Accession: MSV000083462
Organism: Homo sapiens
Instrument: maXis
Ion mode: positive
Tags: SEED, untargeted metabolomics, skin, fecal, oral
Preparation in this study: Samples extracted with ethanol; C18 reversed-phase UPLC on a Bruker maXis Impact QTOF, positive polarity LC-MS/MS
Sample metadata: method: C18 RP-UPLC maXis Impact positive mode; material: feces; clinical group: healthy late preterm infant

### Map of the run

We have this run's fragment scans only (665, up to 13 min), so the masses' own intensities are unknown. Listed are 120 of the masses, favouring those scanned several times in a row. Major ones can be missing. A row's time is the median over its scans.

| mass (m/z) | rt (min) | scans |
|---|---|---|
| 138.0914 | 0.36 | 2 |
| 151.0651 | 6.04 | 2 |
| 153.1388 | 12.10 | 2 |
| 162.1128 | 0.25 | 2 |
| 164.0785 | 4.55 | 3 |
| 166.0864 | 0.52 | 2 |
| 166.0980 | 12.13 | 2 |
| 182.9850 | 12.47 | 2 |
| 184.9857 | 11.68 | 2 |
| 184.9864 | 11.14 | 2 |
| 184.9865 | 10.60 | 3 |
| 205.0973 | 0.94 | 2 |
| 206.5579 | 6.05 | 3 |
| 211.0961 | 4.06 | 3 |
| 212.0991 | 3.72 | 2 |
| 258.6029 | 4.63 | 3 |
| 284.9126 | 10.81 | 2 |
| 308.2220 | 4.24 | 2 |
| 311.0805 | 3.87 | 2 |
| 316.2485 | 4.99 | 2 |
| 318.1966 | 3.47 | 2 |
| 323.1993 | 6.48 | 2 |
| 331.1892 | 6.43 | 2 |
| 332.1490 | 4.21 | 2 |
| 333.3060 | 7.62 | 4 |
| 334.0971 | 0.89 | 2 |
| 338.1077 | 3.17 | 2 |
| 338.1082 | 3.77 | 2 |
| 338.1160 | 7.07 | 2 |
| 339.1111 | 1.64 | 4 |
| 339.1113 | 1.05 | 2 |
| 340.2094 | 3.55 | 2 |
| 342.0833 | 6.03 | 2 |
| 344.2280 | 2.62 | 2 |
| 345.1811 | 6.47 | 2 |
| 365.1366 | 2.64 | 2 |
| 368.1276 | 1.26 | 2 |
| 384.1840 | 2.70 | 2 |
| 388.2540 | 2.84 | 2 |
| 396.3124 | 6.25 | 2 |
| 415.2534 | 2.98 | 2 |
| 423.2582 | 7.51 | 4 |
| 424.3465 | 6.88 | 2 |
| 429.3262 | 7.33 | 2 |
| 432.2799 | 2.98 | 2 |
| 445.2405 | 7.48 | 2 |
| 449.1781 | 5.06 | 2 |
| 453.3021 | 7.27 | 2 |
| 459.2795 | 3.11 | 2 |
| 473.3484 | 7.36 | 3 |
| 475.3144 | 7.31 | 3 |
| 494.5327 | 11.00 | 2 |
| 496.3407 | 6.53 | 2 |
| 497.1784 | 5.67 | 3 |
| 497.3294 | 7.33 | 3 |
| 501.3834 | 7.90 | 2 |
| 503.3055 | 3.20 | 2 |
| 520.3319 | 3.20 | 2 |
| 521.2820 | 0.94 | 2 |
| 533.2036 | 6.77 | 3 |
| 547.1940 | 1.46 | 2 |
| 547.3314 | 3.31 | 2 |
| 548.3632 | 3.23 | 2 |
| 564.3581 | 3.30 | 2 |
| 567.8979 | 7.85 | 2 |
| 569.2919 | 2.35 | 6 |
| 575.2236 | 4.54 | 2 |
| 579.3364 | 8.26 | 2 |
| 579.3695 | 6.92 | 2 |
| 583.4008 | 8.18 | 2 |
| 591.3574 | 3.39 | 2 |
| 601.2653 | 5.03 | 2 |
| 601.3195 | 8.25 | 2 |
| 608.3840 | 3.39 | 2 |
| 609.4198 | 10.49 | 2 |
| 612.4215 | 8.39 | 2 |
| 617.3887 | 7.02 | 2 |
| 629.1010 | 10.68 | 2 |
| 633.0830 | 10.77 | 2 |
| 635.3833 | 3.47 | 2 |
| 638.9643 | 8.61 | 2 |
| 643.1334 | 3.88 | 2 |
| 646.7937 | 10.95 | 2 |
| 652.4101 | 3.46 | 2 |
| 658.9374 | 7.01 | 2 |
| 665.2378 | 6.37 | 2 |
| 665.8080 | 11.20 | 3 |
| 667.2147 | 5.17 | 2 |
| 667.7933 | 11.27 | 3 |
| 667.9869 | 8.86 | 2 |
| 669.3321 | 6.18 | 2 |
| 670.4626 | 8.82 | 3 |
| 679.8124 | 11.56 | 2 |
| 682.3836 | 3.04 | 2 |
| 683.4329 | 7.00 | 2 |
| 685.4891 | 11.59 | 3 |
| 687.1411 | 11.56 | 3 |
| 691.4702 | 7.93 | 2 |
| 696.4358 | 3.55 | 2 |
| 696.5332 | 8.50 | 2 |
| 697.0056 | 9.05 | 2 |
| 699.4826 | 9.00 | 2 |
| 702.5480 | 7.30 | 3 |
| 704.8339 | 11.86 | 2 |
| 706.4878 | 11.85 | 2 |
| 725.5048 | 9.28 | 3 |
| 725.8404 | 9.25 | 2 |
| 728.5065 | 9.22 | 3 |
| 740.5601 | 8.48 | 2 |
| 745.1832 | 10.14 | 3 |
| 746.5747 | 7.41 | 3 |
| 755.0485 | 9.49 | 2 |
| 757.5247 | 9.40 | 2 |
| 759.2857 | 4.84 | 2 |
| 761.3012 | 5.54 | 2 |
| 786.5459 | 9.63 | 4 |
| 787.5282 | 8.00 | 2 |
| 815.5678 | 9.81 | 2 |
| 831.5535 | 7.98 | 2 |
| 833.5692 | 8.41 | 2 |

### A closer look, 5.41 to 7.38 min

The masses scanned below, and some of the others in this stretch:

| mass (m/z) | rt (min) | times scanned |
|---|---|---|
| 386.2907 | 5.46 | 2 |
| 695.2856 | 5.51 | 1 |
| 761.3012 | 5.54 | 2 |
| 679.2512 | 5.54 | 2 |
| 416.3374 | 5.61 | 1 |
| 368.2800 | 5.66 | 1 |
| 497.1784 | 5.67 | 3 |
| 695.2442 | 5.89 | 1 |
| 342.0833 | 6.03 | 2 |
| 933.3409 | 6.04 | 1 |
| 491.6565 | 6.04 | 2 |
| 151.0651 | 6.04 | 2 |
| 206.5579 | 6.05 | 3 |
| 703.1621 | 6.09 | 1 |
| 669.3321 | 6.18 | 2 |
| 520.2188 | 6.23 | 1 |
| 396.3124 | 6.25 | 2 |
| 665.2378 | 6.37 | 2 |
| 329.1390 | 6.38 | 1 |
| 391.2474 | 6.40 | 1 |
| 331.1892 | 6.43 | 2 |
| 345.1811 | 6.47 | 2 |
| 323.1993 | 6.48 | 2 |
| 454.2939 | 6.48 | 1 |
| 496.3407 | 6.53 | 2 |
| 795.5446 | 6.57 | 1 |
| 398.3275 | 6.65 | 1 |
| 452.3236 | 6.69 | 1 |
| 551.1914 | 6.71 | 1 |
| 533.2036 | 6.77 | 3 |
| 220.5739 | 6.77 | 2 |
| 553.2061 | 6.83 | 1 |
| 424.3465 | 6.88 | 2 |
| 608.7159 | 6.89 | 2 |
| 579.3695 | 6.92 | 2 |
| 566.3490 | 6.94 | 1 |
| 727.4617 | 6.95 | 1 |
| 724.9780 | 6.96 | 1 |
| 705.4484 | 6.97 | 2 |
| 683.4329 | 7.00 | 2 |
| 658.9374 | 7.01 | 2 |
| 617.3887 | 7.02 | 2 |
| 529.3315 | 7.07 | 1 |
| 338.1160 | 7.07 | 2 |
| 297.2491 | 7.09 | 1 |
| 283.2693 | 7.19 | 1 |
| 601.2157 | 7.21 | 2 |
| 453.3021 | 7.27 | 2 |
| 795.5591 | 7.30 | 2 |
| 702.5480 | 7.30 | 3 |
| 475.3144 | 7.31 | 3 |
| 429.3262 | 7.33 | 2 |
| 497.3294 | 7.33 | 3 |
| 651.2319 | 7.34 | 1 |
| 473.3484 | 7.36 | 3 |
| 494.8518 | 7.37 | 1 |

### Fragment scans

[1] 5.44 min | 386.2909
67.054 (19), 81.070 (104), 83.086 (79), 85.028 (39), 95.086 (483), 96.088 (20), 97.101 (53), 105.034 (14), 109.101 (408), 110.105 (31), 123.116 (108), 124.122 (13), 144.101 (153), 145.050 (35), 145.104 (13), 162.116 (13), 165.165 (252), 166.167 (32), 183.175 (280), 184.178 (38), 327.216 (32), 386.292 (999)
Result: Likely formula C21H39NO5 ([M+H]+, ion C21H40NO5+). (p = 0.85).
Peaks:
386.292 C21H40NO5+ (precursor)
327.216 C18H31O5+
183.175 C12H23O+
165.165 C12H21+
145.050 C6H9O4+
144.101 C7H14NO2+
123.116 C9H15+
109.101 C8H13+
97.101 C7H13+
95.086 C7H11+
85.028 C4H5O2+
83.086 C6H11+
81.070 C6H9+

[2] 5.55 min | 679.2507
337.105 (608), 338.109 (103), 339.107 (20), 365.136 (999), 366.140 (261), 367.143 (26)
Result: Formula candidates: C33H44O13P+, score 0.19; C38H40NaO10+, score 0.08.

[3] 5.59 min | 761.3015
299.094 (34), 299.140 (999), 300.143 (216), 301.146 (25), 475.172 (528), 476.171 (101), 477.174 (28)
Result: Tentatively Bilirubin glucuronide, C=CC1=C(C)C(=Cc2[nH]c(Cc3[nH]c(C=C4NC(=O)C(C)=C4C=C)c(C)c3CCC(=O)O)c(CCC(=O)OC3OC(C(=O)O)C(O)C(O)C3O)c2C)NC1=O or a related isomer (C39H44N4O12, [M+H]+). (p = 0.53). Likely class: Tetrapyrroles and derivatives.
Candidates for C39H44N4O12 [M+H]+, with the chance of each:
Bilirubin glucuronide, C=CC1=C(C)C(=Cc2[nH]c(Cc3[nH]c(C=C4NC(=O)C(C)=C4C=C)c(C)c3CCC(=O)O)c(CCC(=O)OC3OC(C(=O)O)C(O)C(O)C3O)c2C)NC1=O 0.23
mono(glucosyluronic acid)bilirubin, C=CC1=C(C)C(=Cc2[nH]c(Cc3[nH]c(C=C4NC(=O)C(C)=C4C=C)c(C)c3CCC(=O)OC3OC(C(=O)O)C(O)C(O)C3O)c(CCC(=O)O)c2C)NC1=O 0.21
C=CC1=C(C)C(=Cc2[nH]c(Cc3[nH]c(C=C4NC(=O)C(C)=C4C=C)c(C)c3CCC(=O)O)c(CCC(=O)OC3C(O)C(O)OC(C(=O)O)C3O)c2C)NC1=O 0.03
C=CC1=C(C)C(=Cc2[nH]c(Cc3[nH]c(C=C4NC(=O)C(C)=C4C=C)c(C)c3CCC(=O)O)c(CCC(=O)OC3C(O)OC(C(=O)O)C(O)C3O)c2C)NC1=O 0.03
other 0.50
Peaks:
476.171 C27H26NO7+
299.140 C17H19N2O3+

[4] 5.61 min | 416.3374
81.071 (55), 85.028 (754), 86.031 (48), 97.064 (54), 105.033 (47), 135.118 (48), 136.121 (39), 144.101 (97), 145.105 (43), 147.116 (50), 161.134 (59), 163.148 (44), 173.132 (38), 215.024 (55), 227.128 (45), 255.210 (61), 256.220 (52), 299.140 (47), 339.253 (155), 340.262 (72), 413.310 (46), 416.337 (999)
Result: acylcarnitine; CAR 16:0;O; C23H45NO5; [M+H]+.
Peaks:
416.337 C23H46NO5+ (precursor)
339.253 C20H35O4+
227.128 C12H19O4+
173.132 C13H17+
163.148 C12H19+
147.116 C11H15+
144.101 C7H14NO2+
135.118 C10H15+
105.033 C7H5O+
97.064 C6H9O+
85.028 C4H5O2+
81.071 C6H9+

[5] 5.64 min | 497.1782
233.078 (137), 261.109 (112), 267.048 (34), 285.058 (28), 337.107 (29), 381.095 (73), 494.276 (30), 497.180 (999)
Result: Best ion formula, uncertain: C25H30NaO9+. (p = 0.67).
Peaks:
497.180 C25H30NaO9+ (precursor)
381.095 C19H18NaO7+
337.107 C20H17O5+
261.109 C13H18NaO4+
233.078 C11H14NaO4+

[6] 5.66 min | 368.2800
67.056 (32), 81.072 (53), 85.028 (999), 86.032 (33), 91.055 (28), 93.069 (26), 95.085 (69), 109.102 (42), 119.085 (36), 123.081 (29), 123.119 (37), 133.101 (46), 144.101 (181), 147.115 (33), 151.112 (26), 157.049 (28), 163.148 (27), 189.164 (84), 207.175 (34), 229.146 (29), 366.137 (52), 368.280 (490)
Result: Ion formula C21H38NO4+; adduct and structure open. (p = 1.00). Likely class: Fatty Acyls.
Peaks:
368.280 C21H38NO4+ (precursor)
189.164 C14H21+
144.101 C7H14NO2+
133.101 C10H13+
109.102 C8H13+
95.085 C7H11+
85.028 C4H5O2+

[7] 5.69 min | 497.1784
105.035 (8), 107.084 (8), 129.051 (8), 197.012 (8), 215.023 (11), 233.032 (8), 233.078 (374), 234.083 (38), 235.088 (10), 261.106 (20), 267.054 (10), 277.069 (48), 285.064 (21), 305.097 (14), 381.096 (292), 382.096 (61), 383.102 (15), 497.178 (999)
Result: Likely formula C25H30O9 ([M+Na]+, ion C25H30NaO9+). (p = 0.92). Likely class: Benzene and substituted derivatives.
Peaks:
497.178 C25H30NaO9+ (precursor)
381.096 C19H18NaO7+
233.078 C11H14NaO4+

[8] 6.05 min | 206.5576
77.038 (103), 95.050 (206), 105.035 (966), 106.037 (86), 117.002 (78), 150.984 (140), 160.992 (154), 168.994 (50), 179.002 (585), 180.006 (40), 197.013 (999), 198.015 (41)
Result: Unknown.

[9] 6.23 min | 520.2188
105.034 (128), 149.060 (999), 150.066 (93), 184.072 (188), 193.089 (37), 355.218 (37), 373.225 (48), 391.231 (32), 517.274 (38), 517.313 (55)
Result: Likely formula C26H30O10 ([M+NH4]+, ion C26H34NO10+). (p = 0.95).
Candidates for C26H30O10 [M+NH4]+, with the chance of each:
O=C(CCC(=O)OCCOCCOC(=O)c1ccccc1)OCCOCCOC(=O)c1ccccc1 (in silico) 0.23
other 0.77
Peaks:
149.060 C9H9O2+
105.034 C7H5O+

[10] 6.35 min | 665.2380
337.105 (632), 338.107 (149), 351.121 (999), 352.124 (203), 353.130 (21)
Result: Formula candidates: C39H37O10+, score 0.16.

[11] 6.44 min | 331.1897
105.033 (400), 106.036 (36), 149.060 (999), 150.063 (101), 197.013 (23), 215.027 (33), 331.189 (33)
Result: [M+Na]+ of C18H28O4; best candidate, uncertain: 2-(2-heptoxyethoxy)ethyl benzoate, CCCCCCCOCCOCCOC(=O)c1ccccc1. (p = 0.58).
Candidates for C18H28O4 [M+Na]+, with the chance of each:
2-(2-heptoxyethoxy)ethyl benzoate, CCCCCCCOCCOCCOC(=O)c1ccccc1 0.58
other 0.42
Peaks:
331.189 C18H28NaO4+ (precursor)
149.060 C9H9O2+
105.033 C7H5O+

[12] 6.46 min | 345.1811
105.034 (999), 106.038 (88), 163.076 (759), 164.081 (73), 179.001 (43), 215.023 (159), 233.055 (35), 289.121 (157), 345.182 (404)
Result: Likely formula C15H31O5P ([M+Na]+, ion C15H31NaO5P+). (p = 0.71). Likely class: Organic phosphonic acids and derivatives. A better scan would help confirm this.
Candidates for C15H31O5P [M+Na]+, with the chance of each:
butyl 3-dibutoxyphosphorylpropanoate, CCCCOC(=O)CCP(=O)(OCCCC)OCCCC 0.33
butyl 2-dibutoxyphosphorylpropanoate, CCCCOC(=O)C(C)P(=O)(OCCCC)OCCCC 0.05
other 0.62
Peaks:
345.182 C15H31NaO5P+ (precursor)
163.076 C10H11O2+
105.034 C7H5O+

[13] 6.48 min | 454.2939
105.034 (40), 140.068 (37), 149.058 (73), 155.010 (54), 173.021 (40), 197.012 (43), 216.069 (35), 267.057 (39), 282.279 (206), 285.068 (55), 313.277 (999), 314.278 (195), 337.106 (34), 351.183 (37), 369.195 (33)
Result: [M+H]+ of LPE 16:0, C21H44NO7P (rule-based lipid annotation). Branching and the place of the chain on the backbone are not determined.
Peaks:
282.279 C18H36NO+
155.010 C3H8O5P+
149.058 C9H9O2+

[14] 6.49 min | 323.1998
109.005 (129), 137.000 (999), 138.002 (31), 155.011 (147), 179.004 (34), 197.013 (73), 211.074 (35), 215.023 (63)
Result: Elutes with scan 12, and the two masses fit one molecule, C15H31O5P, as [M+Na]+ there and [M+H]+ here. [M+H]+ of C15H31O5P, probably butyl 3-dibutoxyphosphorylpropanoate, CCCCOC(=O)CCP(=O)(OCCCC)OCCCC. (p = 0.71). Likely class: Organic phosphonic acids and derivatives.
Candidates for C15H31O5P [M+H]+, with the chance of each:
butyl 3-dibutoxyphosphorylpropanoate, CCCCOC(=O)CCP(=O)(OCCCC)OCCCC 0.71
other 0.29
Peaks:
155.011 C3H8O5P+
137.000 C3H6O4P+
109.005 C2H6O3P+

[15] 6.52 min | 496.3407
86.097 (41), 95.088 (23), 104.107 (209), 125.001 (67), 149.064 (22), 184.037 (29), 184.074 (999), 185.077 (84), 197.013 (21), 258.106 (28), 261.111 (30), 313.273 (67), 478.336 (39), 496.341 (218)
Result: LPC 16:0, C24H50NO7P, [M+H]+; lysophosphatidylcholine by its class-specific fragments. The spectrum gives chain length, not branching or attachment site.
Peaks:
496.341 C24H51NO7P+ (precursor)
313.273 C19H37O3+
184.074 C5H15NO4P+
104.107 C5H14NO+
86.097 C5H12N+

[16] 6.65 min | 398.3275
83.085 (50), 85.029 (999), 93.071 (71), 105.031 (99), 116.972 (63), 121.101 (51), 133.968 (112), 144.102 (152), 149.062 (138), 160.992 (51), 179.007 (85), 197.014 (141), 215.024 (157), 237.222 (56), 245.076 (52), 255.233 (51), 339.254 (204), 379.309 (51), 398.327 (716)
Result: Level 3: CAR 16:1 | C23H43NO4 | [M+H]+. The chain is known only by its carbons and double bonds.
Peaks:
398.327 C23H44NO4+ (precursor)
339.254 C20H35O4+
255.233 C16H31O2+
237.222 C16H29O+
144.102 C7H14NO2+
121.101 C9H13+
93.071 C7H9+
85.029 C4H5O2+
83.085 C6H11+

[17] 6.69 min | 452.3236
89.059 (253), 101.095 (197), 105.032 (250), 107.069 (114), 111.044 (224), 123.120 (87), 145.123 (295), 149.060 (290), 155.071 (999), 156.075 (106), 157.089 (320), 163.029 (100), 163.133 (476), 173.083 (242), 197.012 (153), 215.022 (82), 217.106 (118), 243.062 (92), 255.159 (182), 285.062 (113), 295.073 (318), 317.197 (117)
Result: Ion formula C22H46NO8+; adduct and structure open. (p = 1.00).
Peaks:
217.106 C10H17O5+
163.133 C8H19O3+
155.071 C8H11O3+
149.060 C9H9O2+
145.123 C8H17O2+
111.044 C6H7O2+
107.069 C4H11O3+
101.095 C6H13O+
89.059 C4H9O2+

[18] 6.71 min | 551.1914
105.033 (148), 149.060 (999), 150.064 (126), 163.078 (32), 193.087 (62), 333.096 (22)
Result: Ion formula C30H31O10+; adduct and structure open. (p = 0.99). Likely class: Benzene and substituted derivatives.
Peaks:
193.087 C11H13O3+
149.060 C9H9O2+
105.033 C7H5O+

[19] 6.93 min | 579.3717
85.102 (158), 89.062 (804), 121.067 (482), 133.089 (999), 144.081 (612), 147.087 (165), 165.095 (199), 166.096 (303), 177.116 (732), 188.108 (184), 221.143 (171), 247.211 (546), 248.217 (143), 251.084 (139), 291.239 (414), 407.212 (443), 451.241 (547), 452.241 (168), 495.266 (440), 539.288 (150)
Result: Fragments with one fitting formula: 144.081 C10H10N+, 85.102 C6H13+.

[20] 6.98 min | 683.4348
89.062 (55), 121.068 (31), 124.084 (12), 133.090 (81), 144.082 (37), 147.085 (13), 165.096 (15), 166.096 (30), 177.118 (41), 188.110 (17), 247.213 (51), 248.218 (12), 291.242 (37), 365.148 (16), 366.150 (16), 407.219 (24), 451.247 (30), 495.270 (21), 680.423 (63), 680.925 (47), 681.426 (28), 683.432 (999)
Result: Best ion formula, uncertain: C35H64NaO11+. A better scan would help confirm this.

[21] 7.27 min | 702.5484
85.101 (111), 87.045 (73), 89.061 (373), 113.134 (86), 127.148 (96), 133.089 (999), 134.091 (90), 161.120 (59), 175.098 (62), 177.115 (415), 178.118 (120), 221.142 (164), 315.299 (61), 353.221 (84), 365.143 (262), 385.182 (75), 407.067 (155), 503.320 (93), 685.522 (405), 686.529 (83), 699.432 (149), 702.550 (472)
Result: Losses from the precursor: NH3 to 685.522. Fragments with one fitting formula: 127.148 C9H19+, 87.045 C4H7O2+, 85.101 C6H13+. Formula candidates: C39H76NO9+, score 0.37.

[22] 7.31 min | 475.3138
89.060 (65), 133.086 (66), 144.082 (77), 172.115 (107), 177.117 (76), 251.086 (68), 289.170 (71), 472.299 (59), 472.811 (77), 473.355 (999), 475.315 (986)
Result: Fragments with one fitting formula: 144.082 C10H10N+, 89.060 C4H9O2+.

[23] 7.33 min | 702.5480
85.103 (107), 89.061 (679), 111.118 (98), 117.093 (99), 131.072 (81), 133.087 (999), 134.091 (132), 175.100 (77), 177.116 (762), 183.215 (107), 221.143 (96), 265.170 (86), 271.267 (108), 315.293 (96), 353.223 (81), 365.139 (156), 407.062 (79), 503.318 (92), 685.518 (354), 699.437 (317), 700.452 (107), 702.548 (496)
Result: Losses from the precursor: NH3 to 685.518. Fragments with one fitting formula: 111.118 C8H15+.

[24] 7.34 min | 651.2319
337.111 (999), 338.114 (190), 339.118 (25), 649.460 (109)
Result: Formula candidates: C31H39O15+, score 0.12.

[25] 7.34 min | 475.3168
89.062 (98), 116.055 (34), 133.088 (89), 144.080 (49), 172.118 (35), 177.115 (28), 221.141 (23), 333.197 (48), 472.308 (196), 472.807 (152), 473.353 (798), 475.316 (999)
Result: Best ion formula, uncertain: C27H43N2O5+. This spectrum alone may not be enough to confirm it.

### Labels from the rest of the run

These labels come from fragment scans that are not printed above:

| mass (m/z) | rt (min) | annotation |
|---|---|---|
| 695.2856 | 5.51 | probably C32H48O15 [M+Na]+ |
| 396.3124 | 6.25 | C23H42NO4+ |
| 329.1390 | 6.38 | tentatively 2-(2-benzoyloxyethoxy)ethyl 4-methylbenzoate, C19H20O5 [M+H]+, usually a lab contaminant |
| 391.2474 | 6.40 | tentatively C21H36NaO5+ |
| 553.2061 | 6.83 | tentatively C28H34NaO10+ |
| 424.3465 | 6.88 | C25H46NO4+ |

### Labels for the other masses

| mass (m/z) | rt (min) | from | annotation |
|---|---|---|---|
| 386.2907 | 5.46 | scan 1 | probably C21H39NO5 [M+H]+ |
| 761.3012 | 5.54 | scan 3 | tentatively Bilirubin glucuronide or an isomer, C39H44N4O12 [M+H]+ |
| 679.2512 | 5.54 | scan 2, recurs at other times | unknown (perhaps background, or a peak's tail) |
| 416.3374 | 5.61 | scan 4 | CAR 16:0;O, C23H45NO5 [M+H]+ |
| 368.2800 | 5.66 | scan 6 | C21H38NO4+ |
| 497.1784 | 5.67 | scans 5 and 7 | probably C25H30O9 [M+Na]+ |
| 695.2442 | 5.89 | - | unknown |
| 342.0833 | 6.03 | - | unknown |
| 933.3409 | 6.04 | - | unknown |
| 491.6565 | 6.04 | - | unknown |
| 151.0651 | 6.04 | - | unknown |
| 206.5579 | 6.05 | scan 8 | unknown |
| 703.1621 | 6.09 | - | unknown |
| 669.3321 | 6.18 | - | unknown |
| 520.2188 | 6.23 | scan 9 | probably C26H30O10 [M+NH4]+ |
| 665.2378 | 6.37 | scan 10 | unknown |
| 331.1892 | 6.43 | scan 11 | tentatively 2-(2-heptoxyethoxy)ethyl benzoate, C18H28O4 [M+Na]+, usually a lab contaminant |
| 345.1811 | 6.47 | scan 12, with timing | probably [M+Na]+ of the molecule that gives 323.1993 (likely butyl 3-dibutoxyphosphorylpropanoate), usually a lab contaminant |
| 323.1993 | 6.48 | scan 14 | likely butyl 3-dibutoxyphosphorylpropanoate, C15H31O5P [M+H]+, usually a lab contaminant |
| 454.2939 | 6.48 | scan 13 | LPE 16:0, C21H44NO7P [M+H]+ |
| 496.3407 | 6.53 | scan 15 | LPC 16:0, C24H50NO7P [M+H]+ |
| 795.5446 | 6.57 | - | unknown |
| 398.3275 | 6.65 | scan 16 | CAR 16:1, C23H43NO4 [M+H]+ |
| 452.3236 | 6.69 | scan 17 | C22H46NO8+ |
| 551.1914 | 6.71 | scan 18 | C30H31O10+ |
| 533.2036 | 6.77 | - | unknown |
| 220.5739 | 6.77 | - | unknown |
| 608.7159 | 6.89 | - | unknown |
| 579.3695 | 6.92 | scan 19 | unknown |
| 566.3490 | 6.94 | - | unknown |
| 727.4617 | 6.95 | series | likely an ethoxylated polymer, in a series 44.026 Da apart in neutral mass |
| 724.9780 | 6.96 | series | likely an ethoxylated polymer, in a series 44.026 Da apart in neutral mass |
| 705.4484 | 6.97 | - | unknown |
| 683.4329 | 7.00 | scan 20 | tentatively C35H64NaO11+, in a PEG-type series, so probably a contaminant |
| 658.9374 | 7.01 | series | likely an ethoxylated polymer, in a series 44.026 Da apart in neutral mass |
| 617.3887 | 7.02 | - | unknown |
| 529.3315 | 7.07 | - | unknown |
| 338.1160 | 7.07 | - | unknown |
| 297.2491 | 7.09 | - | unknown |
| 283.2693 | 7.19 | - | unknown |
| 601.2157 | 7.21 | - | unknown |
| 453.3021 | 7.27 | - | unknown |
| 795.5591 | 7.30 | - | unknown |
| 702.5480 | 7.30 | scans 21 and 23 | unknown |
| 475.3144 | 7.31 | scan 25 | tentatively C27H43N2O5+ |
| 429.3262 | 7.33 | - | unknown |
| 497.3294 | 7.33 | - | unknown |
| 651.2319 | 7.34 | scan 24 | unknown |
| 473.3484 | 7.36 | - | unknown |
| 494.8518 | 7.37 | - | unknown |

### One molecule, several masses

- At 6.48 min, 2 masses probably come from one molecule, likely butyl 3-dibutoxyphosphorylpropanoate (C15H31O5P), usually a lab contaminant: 323.1993 [M+H]+ and 345.1811 [M+Na]+.